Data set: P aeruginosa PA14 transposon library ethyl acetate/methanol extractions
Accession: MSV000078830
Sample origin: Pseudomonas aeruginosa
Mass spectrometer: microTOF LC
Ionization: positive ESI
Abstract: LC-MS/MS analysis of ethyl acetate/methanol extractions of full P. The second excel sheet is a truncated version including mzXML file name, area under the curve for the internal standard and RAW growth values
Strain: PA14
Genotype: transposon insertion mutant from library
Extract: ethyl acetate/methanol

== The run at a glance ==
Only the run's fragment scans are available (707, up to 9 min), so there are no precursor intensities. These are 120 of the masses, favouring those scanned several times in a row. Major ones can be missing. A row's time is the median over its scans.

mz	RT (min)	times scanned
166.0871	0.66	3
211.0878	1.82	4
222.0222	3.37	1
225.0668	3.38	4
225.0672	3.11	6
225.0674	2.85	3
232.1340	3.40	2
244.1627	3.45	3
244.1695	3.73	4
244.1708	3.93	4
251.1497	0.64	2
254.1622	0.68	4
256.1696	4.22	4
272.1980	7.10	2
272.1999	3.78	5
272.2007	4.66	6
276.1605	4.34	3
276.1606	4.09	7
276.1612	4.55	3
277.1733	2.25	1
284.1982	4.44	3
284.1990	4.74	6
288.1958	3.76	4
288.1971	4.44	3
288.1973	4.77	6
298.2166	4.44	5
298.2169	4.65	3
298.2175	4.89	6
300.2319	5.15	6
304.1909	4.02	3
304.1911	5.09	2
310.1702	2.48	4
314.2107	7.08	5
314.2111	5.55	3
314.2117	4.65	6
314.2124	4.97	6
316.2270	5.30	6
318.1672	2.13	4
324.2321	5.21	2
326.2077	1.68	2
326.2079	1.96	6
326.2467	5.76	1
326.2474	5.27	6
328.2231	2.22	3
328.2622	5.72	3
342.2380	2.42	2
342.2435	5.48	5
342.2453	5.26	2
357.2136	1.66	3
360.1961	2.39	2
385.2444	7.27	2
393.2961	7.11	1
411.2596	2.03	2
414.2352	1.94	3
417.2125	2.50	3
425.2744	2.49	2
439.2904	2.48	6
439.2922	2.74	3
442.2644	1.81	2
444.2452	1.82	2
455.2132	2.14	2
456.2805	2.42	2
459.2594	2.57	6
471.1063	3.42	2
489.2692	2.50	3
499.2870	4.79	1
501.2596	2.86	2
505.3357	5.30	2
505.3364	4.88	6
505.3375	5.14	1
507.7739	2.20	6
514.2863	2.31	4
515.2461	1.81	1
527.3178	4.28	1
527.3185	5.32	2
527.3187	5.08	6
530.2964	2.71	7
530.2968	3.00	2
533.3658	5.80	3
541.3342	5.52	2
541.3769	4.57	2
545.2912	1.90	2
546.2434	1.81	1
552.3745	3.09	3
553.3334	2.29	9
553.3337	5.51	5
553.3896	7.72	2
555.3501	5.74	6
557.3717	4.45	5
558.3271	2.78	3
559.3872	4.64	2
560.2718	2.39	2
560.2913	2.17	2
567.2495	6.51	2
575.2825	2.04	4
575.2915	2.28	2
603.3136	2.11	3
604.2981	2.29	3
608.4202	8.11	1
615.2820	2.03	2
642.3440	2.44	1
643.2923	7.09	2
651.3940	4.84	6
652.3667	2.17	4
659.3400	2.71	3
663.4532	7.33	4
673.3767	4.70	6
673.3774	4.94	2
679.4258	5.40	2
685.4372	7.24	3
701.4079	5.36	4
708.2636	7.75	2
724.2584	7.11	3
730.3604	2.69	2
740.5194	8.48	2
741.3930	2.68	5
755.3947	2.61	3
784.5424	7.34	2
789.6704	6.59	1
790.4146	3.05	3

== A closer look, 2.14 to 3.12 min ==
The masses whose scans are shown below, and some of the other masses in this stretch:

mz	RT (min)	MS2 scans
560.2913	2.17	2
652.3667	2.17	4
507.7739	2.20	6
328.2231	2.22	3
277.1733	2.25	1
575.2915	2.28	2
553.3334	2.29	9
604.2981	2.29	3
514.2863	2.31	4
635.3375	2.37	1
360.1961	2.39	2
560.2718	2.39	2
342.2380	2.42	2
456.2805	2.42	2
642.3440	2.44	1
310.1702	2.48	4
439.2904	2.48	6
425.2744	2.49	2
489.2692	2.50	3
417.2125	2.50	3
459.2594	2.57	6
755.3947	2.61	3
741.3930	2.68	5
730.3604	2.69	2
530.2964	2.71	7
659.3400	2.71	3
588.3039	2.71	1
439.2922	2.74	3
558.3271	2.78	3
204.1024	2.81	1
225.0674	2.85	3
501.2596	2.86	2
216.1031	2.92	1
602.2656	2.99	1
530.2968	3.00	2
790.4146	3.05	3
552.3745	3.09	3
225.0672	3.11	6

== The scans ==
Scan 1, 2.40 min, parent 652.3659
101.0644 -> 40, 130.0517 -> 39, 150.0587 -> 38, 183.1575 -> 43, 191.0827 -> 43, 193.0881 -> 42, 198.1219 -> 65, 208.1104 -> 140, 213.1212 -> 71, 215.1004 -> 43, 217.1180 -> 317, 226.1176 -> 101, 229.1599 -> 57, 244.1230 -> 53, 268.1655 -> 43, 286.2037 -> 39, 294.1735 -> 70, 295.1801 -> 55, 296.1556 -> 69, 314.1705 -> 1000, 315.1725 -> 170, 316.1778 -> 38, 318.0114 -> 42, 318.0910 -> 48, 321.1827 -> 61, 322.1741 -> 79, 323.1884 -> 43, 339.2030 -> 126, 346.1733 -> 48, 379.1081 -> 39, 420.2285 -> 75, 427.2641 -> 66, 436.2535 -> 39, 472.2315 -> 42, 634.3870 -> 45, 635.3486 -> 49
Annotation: Best ion formula, uncertain: C30H50N7O9+. This scan alone may not settle the call.
Assigned peaks: 191.0827 = C10H11N2O2+ | 226.1176 = C10H16N3O3+ | 229.1599 = C16H21O+ | 244.1230 = C5H18N5O6+ | 268.1655 = C13H22N3O3+ | 294.1735 = C17H20N5+ | 295.1801 = C19H23N2O+ | 296.1556 = C9H22N5O6+

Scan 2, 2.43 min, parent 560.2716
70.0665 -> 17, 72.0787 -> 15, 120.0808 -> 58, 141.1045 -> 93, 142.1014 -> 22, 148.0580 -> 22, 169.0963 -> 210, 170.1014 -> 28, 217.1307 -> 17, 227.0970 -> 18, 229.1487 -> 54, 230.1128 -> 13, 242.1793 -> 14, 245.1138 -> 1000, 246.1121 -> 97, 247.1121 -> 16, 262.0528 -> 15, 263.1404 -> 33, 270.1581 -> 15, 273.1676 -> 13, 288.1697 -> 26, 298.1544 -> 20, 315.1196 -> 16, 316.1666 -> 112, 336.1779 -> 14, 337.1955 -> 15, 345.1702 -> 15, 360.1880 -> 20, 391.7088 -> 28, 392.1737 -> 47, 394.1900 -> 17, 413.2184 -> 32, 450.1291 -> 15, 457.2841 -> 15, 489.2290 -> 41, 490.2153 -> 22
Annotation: [M+H]+ of C27H37N5O8; probably CC(N)C(=O)N1CCCC1C(=O)NC(Cc1ccccc1)C(=O)N1CCCC1C(=O)NC(CCC(=O)O)C(=O)O or a near isomer.
Assigned peaks: 120.0808 = C8H10N+ | 169.0963 = C8H13N2O2+ | 245.1138 = C10H17N2O5+ | 246.1121 = C14H16NO3+ | 489.2290 = C24H33N4O7+ (C3H5NO lost)

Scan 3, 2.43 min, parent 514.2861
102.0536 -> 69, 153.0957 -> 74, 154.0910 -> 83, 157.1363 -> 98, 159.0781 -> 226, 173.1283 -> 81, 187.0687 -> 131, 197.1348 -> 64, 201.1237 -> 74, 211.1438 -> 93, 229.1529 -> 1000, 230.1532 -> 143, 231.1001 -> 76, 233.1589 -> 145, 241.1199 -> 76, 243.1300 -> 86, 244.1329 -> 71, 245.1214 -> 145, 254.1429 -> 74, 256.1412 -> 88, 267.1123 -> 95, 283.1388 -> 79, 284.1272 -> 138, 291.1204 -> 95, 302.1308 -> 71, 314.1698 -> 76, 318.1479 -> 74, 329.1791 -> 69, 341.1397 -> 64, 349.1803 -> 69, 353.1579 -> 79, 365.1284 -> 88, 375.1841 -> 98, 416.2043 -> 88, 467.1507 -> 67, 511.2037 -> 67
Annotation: Ion C23H40N5O8+, likely [M+H]+ of C23H39N5O8; structure open. This scan alone may not settle the call.
Assigned peaks: 159.0781 = C6H11N2O3+ | 173.1283 = C8H17N2O2+ | 201.1237 = C9H17N2O3+ | 211.1438 = C11H19N2O2+ | 229.1529 = C11H21N2O3+ | 230.1532 = C15H20NO+ | 233.1589 = C9H21N4O3+ | 243.1300 = C6H19N4O6+ | 244.1329 = C15H18NO2+ | 267.1123 = C16H15N2O2+ | 284.1272 = C12H18N3O5+ | 302.1308 = C7H20N5O8+ | 341.1397 = C20H21O5+ | 353.1579 = C18H25O7+ | 416.2043 = C18H30N3O8+ (C5H10N2 lost)

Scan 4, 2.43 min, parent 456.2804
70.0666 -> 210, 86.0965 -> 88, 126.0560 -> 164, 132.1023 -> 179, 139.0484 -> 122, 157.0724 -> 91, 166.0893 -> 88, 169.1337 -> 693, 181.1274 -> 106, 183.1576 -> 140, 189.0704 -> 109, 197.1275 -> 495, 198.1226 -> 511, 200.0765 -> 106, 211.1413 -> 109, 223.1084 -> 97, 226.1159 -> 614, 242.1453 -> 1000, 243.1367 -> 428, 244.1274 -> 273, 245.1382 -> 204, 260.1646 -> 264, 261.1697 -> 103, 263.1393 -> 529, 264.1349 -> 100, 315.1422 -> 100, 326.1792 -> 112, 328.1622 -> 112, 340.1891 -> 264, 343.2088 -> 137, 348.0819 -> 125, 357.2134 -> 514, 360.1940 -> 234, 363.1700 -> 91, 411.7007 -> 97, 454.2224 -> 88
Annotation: Ion C21H38N5O6+, likely [M+H]+ of C21H37N5O6; structure open. This scan alone may not settle the call.
Candidates for C21H37N5O6 [M+H]+, with the chance of each: CC(C)CC(NC(=O)C(CCC(N)=O)NC(=O)C1CCCN1C(=O)C(N)C(C)C)C(=O)O (in silico) (0.11) | CCC(C)C(NC(=O)C(CCC(N)=O)NC(=O)C1CCCN1C(=O)C(N)C(C)C)C(=O)O (in silico) (0.04) | other (0.85)
Assigned peaks: 70.0666 = C4H8N+ | 86.0965 = C5H12N+ | 126.0560 = C6H8NO2+ | 132.1023 = C6H14NO2+ | 157.0724 = C5H9N4O2+ | 169.1337 = C9H17N2O+ | 181.1274 = C5H17N4O3+ | 189.0704 = C15H9+ | 197.1275 = C10H17N2O2+ | 198.1226 = C9H16N3O2+ | 200.0765 = C6H10N5O3+ | 211.1413 = C6H19N4O4+ | 223.1084 = C11H15N2O3+ | 242.1453 = C6H20N5O5+ | 260.1646 = C16H22NO2+ | 263.1393 = C14H19N2O3+ | 264.1349 = C13H18N3O3+ | 326.1792 = C14H24N5O4+ | 357.2134 = C16H29N4O5+ (C5H9NO lost) | 360.1940 = C19H26N3O4+

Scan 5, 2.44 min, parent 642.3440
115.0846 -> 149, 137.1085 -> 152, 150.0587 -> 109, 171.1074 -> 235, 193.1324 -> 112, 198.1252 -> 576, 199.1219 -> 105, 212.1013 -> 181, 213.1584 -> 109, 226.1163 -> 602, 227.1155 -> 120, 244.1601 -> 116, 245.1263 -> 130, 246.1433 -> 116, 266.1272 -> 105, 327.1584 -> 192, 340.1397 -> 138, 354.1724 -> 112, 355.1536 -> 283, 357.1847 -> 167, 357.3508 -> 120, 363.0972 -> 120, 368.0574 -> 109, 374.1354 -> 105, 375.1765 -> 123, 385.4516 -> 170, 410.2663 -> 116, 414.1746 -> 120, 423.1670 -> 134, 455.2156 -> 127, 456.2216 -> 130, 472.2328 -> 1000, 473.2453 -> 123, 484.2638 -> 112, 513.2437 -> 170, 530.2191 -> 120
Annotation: Best ion formula, uncertain: C28H48N7O10+. This scan alone may not settle the call.
Assigned peaks: 137.1085 = C8H13N2+ | 193.1324 = C11H17N2O+ | 199.1219 = C13H15N2+ | 213.1584 = C11H21N2O2+ | 368.0574 = C15H14NO10+ | 473.2453 = C22H37N2O9+ | 530.2191 = C20H32N7O10+

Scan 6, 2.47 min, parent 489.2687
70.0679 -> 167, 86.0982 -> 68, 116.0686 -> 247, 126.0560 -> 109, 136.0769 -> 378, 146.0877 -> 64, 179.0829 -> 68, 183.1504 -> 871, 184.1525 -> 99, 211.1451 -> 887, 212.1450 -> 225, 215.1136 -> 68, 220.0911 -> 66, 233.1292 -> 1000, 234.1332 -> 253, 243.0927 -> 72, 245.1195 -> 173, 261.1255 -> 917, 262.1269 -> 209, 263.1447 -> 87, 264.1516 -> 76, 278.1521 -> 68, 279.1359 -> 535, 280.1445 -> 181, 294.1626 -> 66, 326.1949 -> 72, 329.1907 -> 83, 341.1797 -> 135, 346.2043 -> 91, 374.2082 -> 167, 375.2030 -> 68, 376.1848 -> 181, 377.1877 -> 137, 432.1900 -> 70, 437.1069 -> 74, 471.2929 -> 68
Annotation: [M+H]+ of C25H36N4O6; a weak lead is CC(C)CC(N)C(=O)N1CCCC1C(=O)NC(Cc1ccc(O)cc1)C(=O)N1CCCC1C(=O)O or something close to it.
Candidates for C25H36N4O6 [M+H]+, with the chance of each: CC(C)CC(N)C(=O)N1CCCC1C(=O)NC(Cc1ccc(O)cc1)C(=O)N1CCCC1C(=O)O (0.34) | CCC(C)C(N)C(=O)N1CCCC1C(=O)NC(Cc1ccc(O)cc1)C(=O)N1CCCC1C(=O)O (in silico) (0.06) | other (0.60)
Assigned peaks: 86.0982 = C5H12N+ | 126.0560 = C6H8NO2+ | 136.0769 = C8H10NO+ | 179.0829 = C9H11N2O2+ | 183.1504 = C10H19N2O+ | 211.1451 = C11H19N2O2+ | 212.1450 = C15H18N+ | 215.1136 = C8H15N4O3+ | 220.0911 = C7H14N3O5+ | 233.1292 = C13H17N2O2+ | 243.0927 = C17H11N2+ | 263.1447 = C19H19O+ | 264.1516 = C17H18N3+ | 280.1445 = C17H18N3O+ | 326.1949 = C17H28NO5+ | 374.2082 = C20H28N3O4+ | 376.1848 = C19H26N3O5+ | 377.1877 = C23H25N2O3+

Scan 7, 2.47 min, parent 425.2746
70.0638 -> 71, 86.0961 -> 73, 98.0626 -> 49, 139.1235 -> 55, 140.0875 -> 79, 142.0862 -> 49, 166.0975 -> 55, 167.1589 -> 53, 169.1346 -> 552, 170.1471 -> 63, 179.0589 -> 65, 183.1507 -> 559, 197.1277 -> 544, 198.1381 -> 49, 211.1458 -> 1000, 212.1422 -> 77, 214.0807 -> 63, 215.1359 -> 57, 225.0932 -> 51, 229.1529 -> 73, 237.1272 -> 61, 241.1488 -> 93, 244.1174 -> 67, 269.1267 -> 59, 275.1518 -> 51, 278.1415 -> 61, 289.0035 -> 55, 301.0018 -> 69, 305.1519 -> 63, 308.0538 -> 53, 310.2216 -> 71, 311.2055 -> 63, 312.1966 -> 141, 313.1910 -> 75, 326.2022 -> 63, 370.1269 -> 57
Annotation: Ion C21H37N4O5+, likely [M+H]+ of C21H36N4O5; structure open. This scan alone may not settle the call.
Candidates for C21H36N4O5 [M+H]+, with the chance of each: CC(C)CC(N)C(=O)N1CCCC1C(=O)NC(C(=O)N1CCCC1C(=O)O)C(C)C (in silico) (0.12) | CCC(C)C(N)C(=O)N1CCCC1C(=O)NC(C(=O)N1CCCC1C(=O)O)C(C)C (in silico) (0.04) | other (0.84)
Assigned peaks: 70.0638 = C4H8N+ | 86.0961 = C5H12N+ | 139.1235 = C8H15N2+ | 142.0862 = C7H12NO2+ | 166.0975 = C8H12N3O+ | 169.1346 = C9H17N2O+ | 179.0589 = C12H7N2+ | 183.1507 = C10H19N2O+ | 197.1277 = C10H17N2O2+ | 212.1422 = C15H18N+ | 214.0807 = C8H12N3O4+ | 225.0932 = C15H13O2+ | 229.1529 = C11H21N2O3+ | 241.1488 = C7H21N4O5+ | 244.1174 = C11H18NO5+ | 269.1267 = C11H17N4O4+ | 311.2055 = C15H27N4O3+ | 312.1966 = C20H26NO2+ | 313.1910 = C19H25N2O2+

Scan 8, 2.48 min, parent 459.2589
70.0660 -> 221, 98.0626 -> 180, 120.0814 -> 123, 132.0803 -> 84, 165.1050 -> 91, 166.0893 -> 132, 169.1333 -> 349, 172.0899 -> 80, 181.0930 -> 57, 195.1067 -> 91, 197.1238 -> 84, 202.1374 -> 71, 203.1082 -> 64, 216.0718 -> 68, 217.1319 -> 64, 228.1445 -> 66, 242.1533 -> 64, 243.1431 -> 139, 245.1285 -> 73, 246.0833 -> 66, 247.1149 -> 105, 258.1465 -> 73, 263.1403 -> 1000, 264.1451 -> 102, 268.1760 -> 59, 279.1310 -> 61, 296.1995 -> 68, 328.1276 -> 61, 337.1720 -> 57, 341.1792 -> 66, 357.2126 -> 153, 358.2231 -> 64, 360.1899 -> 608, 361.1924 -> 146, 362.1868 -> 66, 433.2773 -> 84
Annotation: Best ion formula, uncertain: C24H35N4O5+.
Candidates for C24H34N4O5 [M+H]+, with the chance of each: CC(C)C(N)C(=O)N1CCCC1C(=O)N1CCCC1C(=O)NC(Cc1ccccc1)C(=O)O (in silico) (0.09) | CC(C)C(N)C(=O)N1CCCC1C(=O)NC(Cc1ccccc1)C(=O)N1CCCC1C(=O)O (in silico) (0.05) | CC(C)C(NC(=O)C1CCCN1)C(=O)N1CCCC1C(=O)NC(Cc1ccccc1)C(=O)O (in silico) (0.04) | other (0.82)
Assigned peaks: 70.0660 = C4H8N+ | 120.0814 = C8H10N+ | 132.0803 = C9H10N+ | 169.1333 = C9H17N2O+ | 181.0930 = C4H13N4O4+ | 195.1067 = C5H15N4O4+ | 197.1238 = C5H17N4O4+ | 203.1082 = C13H15O2+ | 242.1533 = C16H20NO+ | 243.1431 = C10H19N4O3+ | 245.1285 = C14H17N2O2+ | 279.1310 = C14H19N2O4+ | 328.1276 = C17H18N3O4+ | 337.1720 = C17H25N2O5+ | 357.2126 = C16H29N4O5+ | 360.1899 = C19H26N3O4+ (C5H9NO lost) | 362.1868 = C22H24N3O2+

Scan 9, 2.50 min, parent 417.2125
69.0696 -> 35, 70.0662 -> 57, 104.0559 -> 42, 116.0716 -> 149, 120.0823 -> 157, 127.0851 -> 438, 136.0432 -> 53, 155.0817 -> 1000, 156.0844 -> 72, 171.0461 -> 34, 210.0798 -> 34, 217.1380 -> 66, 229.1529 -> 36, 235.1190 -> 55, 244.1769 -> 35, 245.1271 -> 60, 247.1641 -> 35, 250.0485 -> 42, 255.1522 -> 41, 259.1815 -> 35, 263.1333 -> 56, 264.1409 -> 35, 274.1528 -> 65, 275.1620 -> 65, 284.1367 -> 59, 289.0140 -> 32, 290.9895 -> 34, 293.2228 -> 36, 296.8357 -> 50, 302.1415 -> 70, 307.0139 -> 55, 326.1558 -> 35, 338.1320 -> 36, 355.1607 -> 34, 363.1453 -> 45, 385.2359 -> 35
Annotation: Ion C21H29N4O5+, likely [M+H]+ of C21H28N4O5; structure open. This scan alone may not settle the call.
Candidates for C21H28N4O5 [M+H]+, with the chance of each: NC(Cc1ccccc1)C(=O)N1CCCC1C(=O)NCC(=O)N1CCCC1C(=O)O (0.15) | NCC(=O)N1CCCC1C(=O)NC(Cc1ccccc1)C(=O)N1CCCC1C(=O)O (in silico) (0.03) | O=C(CNC(=O)C1CCCN1)NC(Cc1ccccc1)C(=O)N1CCCC1C(=O)O (in silico) (0.03) | other (0.79)
Assigned peaks: 70.0662 = C4H8N+ | 116.0716 = C5H10NO2+ | 120.0823 = C8H10N+ | 127.0851 = C6H11N2O+ | 155.0817 = C7H11N2O2+ | 235.1190 = C11H15N4O2+ | 250.0485 = C10H8N3O5+ | 263.1333 = C9H19N4O5+ | 274.1528 = C15H20N3O2+

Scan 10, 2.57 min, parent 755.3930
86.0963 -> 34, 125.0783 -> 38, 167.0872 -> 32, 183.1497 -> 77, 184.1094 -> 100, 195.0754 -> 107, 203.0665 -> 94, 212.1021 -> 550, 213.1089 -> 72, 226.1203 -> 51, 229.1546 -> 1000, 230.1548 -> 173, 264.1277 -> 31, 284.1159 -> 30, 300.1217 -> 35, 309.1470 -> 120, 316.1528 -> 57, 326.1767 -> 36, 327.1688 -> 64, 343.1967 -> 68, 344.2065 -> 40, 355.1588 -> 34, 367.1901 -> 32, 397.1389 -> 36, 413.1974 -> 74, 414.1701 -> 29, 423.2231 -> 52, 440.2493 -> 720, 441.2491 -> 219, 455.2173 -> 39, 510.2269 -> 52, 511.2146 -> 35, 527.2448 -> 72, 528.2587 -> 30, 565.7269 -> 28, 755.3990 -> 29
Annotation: Ion C33H55N8O12+, likely [M+H]+ of C33H54N8O12; structure open.
Assigned peaks: 183.1497 = C10H19N2O+ | 212.1021 = C9H14N3O3+ | 230.1548 = C15H20NO+ | 755.3990 = C33H55N8O12+ precursor

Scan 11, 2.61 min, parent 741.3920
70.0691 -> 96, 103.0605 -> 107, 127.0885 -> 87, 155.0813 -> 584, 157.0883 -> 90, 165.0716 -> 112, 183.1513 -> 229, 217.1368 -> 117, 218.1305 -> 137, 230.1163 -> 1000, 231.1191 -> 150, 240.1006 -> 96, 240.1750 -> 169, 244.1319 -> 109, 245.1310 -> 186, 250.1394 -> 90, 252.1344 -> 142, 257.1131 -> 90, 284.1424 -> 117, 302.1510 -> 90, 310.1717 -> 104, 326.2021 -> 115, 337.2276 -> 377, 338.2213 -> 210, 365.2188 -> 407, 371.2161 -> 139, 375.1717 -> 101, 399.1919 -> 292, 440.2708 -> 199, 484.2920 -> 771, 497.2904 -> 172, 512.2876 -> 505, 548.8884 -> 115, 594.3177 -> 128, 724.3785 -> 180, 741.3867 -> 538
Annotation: Best ion formula, uncertain: C36H53N8O9+.
Candidates for C36H52N8O9 [M+H]+, with the chance of each: CCC(C)C(NC(=O)C1CCCN1C(=O)CNC(=O)C1CCCN1C(=O)C(N)Cc1ccccc1)C(=O)N1CCCC1C(=O)NC(CC(N)=O)C(=O)O (0.38) | other (0.62)
Assigned peaks: 155.0813 = C7H11N2O2+ | 183.1513 = C10H19N2O+ | 252.1344 = C12H18N3O3+ | 310.1717 = C10H24N5O6+ | 326.2021 = C11H28N5O6+ | 741.3867 = C36H53N8O9+ precursor

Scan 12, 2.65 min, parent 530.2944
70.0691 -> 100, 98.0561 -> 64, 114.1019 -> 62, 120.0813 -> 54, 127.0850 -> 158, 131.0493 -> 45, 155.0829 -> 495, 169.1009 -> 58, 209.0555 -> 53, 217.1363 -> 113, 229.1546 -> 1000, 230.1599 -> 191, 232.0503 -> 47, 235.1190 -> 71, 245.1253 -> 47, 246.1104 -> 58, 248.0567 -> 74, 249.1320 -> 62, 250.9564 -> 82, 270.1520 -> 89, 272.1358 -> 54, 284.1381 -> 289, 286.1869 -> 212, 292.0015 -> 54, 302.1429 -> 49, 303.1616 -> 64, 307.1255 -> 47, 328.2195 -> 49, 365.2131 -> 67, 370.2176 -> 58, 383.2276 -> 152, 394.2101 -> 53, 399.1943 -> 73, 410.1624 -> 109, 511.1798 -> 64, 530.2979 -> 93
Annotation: Best ion formula, uncertain: C27H40N5O6+. This scan alone may not settle the call.
Candidates for C27H39N5O6 [M+H]+, with the chance of each: CCC(C)C(NC(=O)C1CCCN1C(=O)CNC(=O)C1CCCN1C(=O)C(N)Cc1ccccc1)C(=O)O (0.23) | CC(C)CC(NC(=O)C1CCCN1C(=O)CNC(=O)C1CCCN1C(=O)C(N)Cc1ccccc1)C(=O)O (in silico) (0.05) | other (0.72)
Assigned peaks: 114.1019 = C5H12N3+ | 120.0813 = C8H10N+ | 131.0493 = C9H7O+ | 155.0829 = C7H11N2O2+ | 169.1009 = C13H13+ | 209.0555 = C9H9N2O4+ | 229.1546 = C11H21N2O3+ | 245.1253 = C9H17N4O4+ | 272.1358 = C10H18N5O4+ | 286.1869 = C12H24N5O3+ | 302.1429 = C11H20N5O5+ | 307.1255 = C15H19N2O5+ | 365.2131 = C24H29O3+ | 383.2276 = C18H31N4O5+ | 530.2979 = C27H40N5O6+ precursor

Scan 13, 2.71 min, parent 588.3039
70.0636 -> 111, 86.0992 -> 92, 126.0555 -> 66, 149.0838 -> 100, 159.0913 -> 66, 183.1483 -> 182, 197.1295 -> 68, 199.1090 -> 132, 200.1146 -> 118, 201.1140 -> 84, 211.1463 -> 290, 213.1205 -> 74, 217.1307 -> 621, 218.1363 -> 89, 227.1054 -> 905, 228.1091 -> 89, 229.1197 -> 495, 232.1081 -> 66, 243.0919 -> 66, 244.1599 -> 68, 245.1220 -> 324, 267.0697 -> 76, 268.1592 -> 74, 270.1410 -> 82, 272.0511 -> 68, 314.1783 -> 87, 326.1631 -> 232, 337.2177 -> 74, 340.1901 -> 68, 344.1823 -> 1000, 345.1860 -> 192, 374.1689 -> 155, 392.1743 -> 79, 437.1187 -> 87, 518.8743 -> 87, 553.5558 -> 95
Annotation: Ion C29H42N5O8+, likely [M+H]+ of C29H41N5O8; structure open. This scan alone may not settle the call.
Assigned peaks: 70.0636 = C4H8N+ | 126.0555 = C6H8NO2+ | 159.0913 = C10H11N2+ | 183.1483 = C10H19N2O+ | 197.1295 = C10H17N2O2+ | 199.1090 = C9H15N2O3+ | 200.1146 = C7H14N5O2+ | 213.1205 = C5H17N4O5+ | 217.1307 = C8H17N4O3+ | 227.1054 = C15H15O2+ | 232.1081 = C12H14N3O2+ | 245.1220 = C9H17N4O4+ | 268.1592 = C8H22N5O5+ | 270.1410 = C7H20N5O6+ | 337.2177 = C23H29O2+

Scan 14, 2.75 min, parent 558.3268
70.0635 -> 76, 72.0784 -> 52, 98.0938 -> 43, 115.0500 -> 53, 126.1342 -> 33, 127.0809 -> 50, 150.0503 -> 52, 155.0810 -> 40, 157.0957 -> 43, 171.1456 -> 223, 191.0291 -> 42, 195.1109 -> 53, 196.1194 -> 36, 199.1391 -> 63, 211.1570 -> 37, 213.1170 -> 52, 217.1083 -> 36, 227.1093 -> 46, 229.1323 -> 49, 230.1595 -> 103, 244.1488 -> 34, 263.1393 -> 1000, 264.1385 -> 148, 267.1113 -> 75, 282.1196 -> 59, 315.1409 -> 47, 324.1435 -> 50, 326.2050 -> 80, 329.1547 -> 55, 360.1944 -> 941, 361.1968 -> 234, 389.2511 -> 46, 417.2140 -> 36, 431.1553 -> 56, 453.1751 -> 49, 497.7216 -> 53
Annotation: [M+H]+ of C29H43N5O6; probably CC(C)C(N)C(=O)NC(C(=O)N1CCCC1C(=O)N1CCCC1C(=O)NC(Cc1ccccc1)C(=O)O)C(C)C or a near isomer.
Assigned peaks: 70.0635 = C4H8N+ | 115.0500 = C4H7N2O2+ | 150.0503 = C3H8N3O4+ | 155.0810 = C7H11N2O2+ | 191.0291 = C5H7N2O6+ | 213.1170 = C5H17N4O5+ | 227.1093 = C15H15O2+ | 229.1323 = C14H17N2O+ | 230.1595 = C9H20N5O2+ | 263.1393 = C14H19N2O3+ | 264.1385 = C18H18NO+ | 282.1196 = C11H16N5O4+ | 360.1944 = C19H26N3O4+

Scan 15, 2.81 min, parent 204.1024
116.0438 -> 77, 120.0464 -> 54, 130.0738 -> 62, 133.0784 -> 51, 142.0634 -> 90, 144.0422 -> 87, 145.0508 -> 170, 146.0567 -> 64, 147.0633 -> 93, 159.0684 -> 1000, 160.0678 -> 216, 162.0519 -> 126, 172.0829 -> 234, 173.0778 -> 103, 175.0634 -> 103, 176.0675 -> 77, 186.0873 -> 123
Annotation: Ion C12H14NO2+, likely [M+H]+ of C12H13NO2; structure open. Class: Quinolines and derivatives. This scan alone may not settle the call.
Candidates for C12H13NO2 [M+H]+, with the chance of each: 1-hydroxy-2-propylquinolin-4-one, CCCc1cc(=O)c2ccccc2n1O (0.41) | other (0.59)
Assigned peaks: 142.0634 = C10H8N+ (C2H6O2 lost)

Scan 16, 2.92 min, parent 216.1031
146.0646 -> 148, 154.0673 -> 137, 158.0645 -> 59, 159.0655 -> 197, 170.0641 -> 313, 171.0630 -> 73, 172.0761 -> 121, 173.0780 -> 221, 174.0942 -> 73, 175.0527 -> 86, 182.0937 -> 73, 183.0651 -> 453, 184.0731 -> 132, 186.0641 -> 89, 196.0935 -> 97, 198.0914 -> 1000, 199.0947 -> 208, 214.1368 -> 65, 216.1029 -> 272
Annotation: Best ion formula, uncertain: C13H14NO2+. This scan alone may not settle the call. Some main peaks are unassigned, so the spectrum may be mixed.

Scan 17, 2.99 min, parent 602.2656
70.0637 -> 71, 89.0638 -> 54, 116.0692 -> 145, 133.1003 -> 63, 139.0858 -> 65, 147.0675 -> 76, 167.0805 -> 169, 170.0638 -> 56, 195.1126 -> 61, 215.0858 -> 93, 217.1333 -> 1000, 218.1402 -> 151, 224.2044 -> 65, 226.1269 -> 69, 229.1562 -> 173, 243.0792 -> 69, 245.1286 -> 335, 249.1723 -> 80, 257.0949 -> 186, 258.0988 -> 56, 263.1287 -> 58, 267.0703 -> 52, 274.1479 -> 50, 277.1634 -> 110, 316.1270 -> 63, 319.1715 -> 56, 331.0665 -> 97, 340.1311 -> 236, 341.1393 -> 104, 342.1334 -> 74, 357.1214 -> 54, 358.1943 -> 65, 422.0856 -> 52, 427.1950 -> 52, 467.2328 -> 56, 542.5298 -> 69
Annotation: Ion C29H40N5O7S+, likely [M+H]+ of C29H39N5O7S; structure open. This scan alone may not settle the call.
Candidates for C29H39N5O7S [M+H]+, with the chance of each: CSCCC(NC(=O)C1CCC(=O)N1)C(=O)N1CCCC1C(=O)NC(Cc1ccccc1)C(=O)N1CCCC1C(=O)O (in silico) (0.18) | other (0.82)
Assigned peaks: 70.0637 = C4H8N+ | 133.1003 = C10H13+ | 139.0858 = C7H11N2O+ | 147.0675 = C7H7N4+ | 167.0805 = C8H11N2O2+ | 170.0638 = C8H12NOS+ | 195.1126 = C10H15N2O2+ | 217.1333 = C13H17N2O+ | 245.1286 = C14H17N2O2+

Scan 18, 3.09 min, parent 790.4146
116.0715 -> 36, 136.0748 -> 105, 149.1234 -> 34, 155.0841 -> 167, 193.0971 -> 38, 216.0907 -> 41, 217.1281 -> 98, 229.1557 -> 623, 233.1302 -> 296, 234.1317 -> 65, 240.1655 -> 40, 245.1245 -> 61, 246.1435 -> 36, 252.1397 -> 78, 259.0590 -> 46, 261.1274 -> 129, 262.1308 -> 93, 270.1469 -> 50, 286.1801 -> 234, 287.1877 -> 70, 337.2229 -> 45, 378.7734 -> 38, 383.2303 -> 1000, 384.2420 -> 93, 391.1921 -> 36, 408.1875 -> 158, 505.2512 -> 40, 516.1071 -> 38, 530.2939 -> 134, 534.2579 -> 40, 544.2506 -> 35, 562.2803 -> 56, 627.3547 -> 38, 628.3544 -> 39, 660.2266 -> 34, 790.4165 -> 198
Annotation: Best ion formula, uncertain: C41H56N7O9+. This scan alone may not settle the call.
Candidates for C41H55N7O9 [M+H]+, with the chance of each: CCC(C)C(NC(=O)C1CCCN1C(=O)CNC(=O)C1CCCN1C(=O)C(Cc1ccccc1)NC(=O)C1CCCN1C(=O)C(N)Cc1ccc(O)cc1)C(=O)O (0.36) | other (0.64)
Assigned peaks: 136.0748 = C8H10NO+ | 155.0841 = C12H11+ | 229.1557 = C11H21N2O3+ | 245.1245 = C9H17N4O4+ | 790.4165 = C41H56N7O9+ precursor

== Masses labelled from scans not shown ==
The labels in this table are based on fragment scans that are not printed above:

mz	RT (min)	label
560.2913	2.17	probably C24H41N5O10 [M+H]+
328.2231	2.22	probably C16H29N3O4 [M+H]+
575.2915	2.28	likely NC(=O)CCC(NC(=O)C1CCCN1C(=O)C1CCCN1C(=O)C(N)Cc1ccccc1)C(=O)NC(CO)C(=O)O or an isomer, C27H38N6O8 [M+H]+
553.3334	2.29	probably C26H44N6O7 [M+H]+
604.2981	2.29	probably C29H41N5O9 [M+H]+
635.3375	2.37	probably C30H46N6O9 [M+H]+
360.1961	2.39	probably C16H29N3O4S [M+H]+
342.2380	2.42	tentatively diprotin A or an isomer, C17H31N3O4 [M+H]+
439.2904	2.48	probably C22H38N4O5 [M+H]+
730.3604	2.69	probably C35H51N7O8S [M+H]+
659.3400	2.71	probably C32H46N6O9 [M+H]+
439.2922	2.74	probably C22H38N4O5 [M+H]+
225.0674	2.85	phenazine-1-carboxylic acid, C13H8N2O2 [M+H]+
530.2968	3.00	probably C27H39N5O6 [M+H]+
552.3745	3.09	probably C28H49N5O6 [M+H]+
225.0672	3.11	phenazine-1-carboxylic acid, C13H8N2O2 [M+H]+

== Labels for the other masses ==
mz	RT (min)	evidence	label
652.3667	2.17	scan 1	tentatively C30H50N7O9+
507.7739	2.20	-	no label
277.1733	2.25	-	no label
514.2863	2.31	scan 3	probably C23H39N5O8 [M+H]+
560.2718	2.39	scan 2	likely CC(N)C(=O)N1CCCC1C(=O)NC(Cc1ccccc1)C(=O)N1CCCC1C(=O)NC(CCC(=O)O)C(=O)O or an isomer, C27H37N5O8 [M+H]+
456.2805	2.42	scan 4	probably C21H37N5O6 [M+H]+
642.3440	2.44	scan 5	tentatively C28H48N7O10+
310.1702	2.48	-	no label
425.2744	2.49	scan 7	probably C21H36N4O5 [M+H]+
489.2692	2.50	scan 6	tentatively CC(C)CC(N)C(=O)N1CCCC1C(=O)NC(Cc1ccc(O)cc1)C(=O)N1CCCC1C(=O)O or an isomer, C25H36N4O6 [M+H]+
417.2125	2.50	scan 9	probably C21H28N4O5 [M+H]+
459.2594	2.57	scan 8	tentatively C24H35N4O5+
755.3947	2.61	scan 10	probably C33H54N8O12 [M+H]+
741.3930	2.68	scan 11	tentatively C36H53N8O9+
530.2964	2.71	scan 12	tentatively C27H40N5O6+
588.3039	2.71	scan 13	probably C29H41N5O8 [M+H]+
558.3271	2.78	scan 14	likely CC(C)C(N)C(=O)NC(C(=O)N1CCCC1C(=O)N1CCCC1C(=O)NC(Cc1ccccc1)C(=O)O)C(C)C or an isomer, C29H43N5O6 [M+H]+
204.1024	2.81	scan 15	probably C12H13NO2 [M+H]+
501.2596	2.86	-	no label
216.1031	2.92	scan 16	tentatively C13H14NO2+ (the spectrum may be mixed)
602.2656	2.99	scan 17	probably C29H39N5O7S [M+H]+
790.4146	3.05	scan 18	tentatively C41H56N7O9+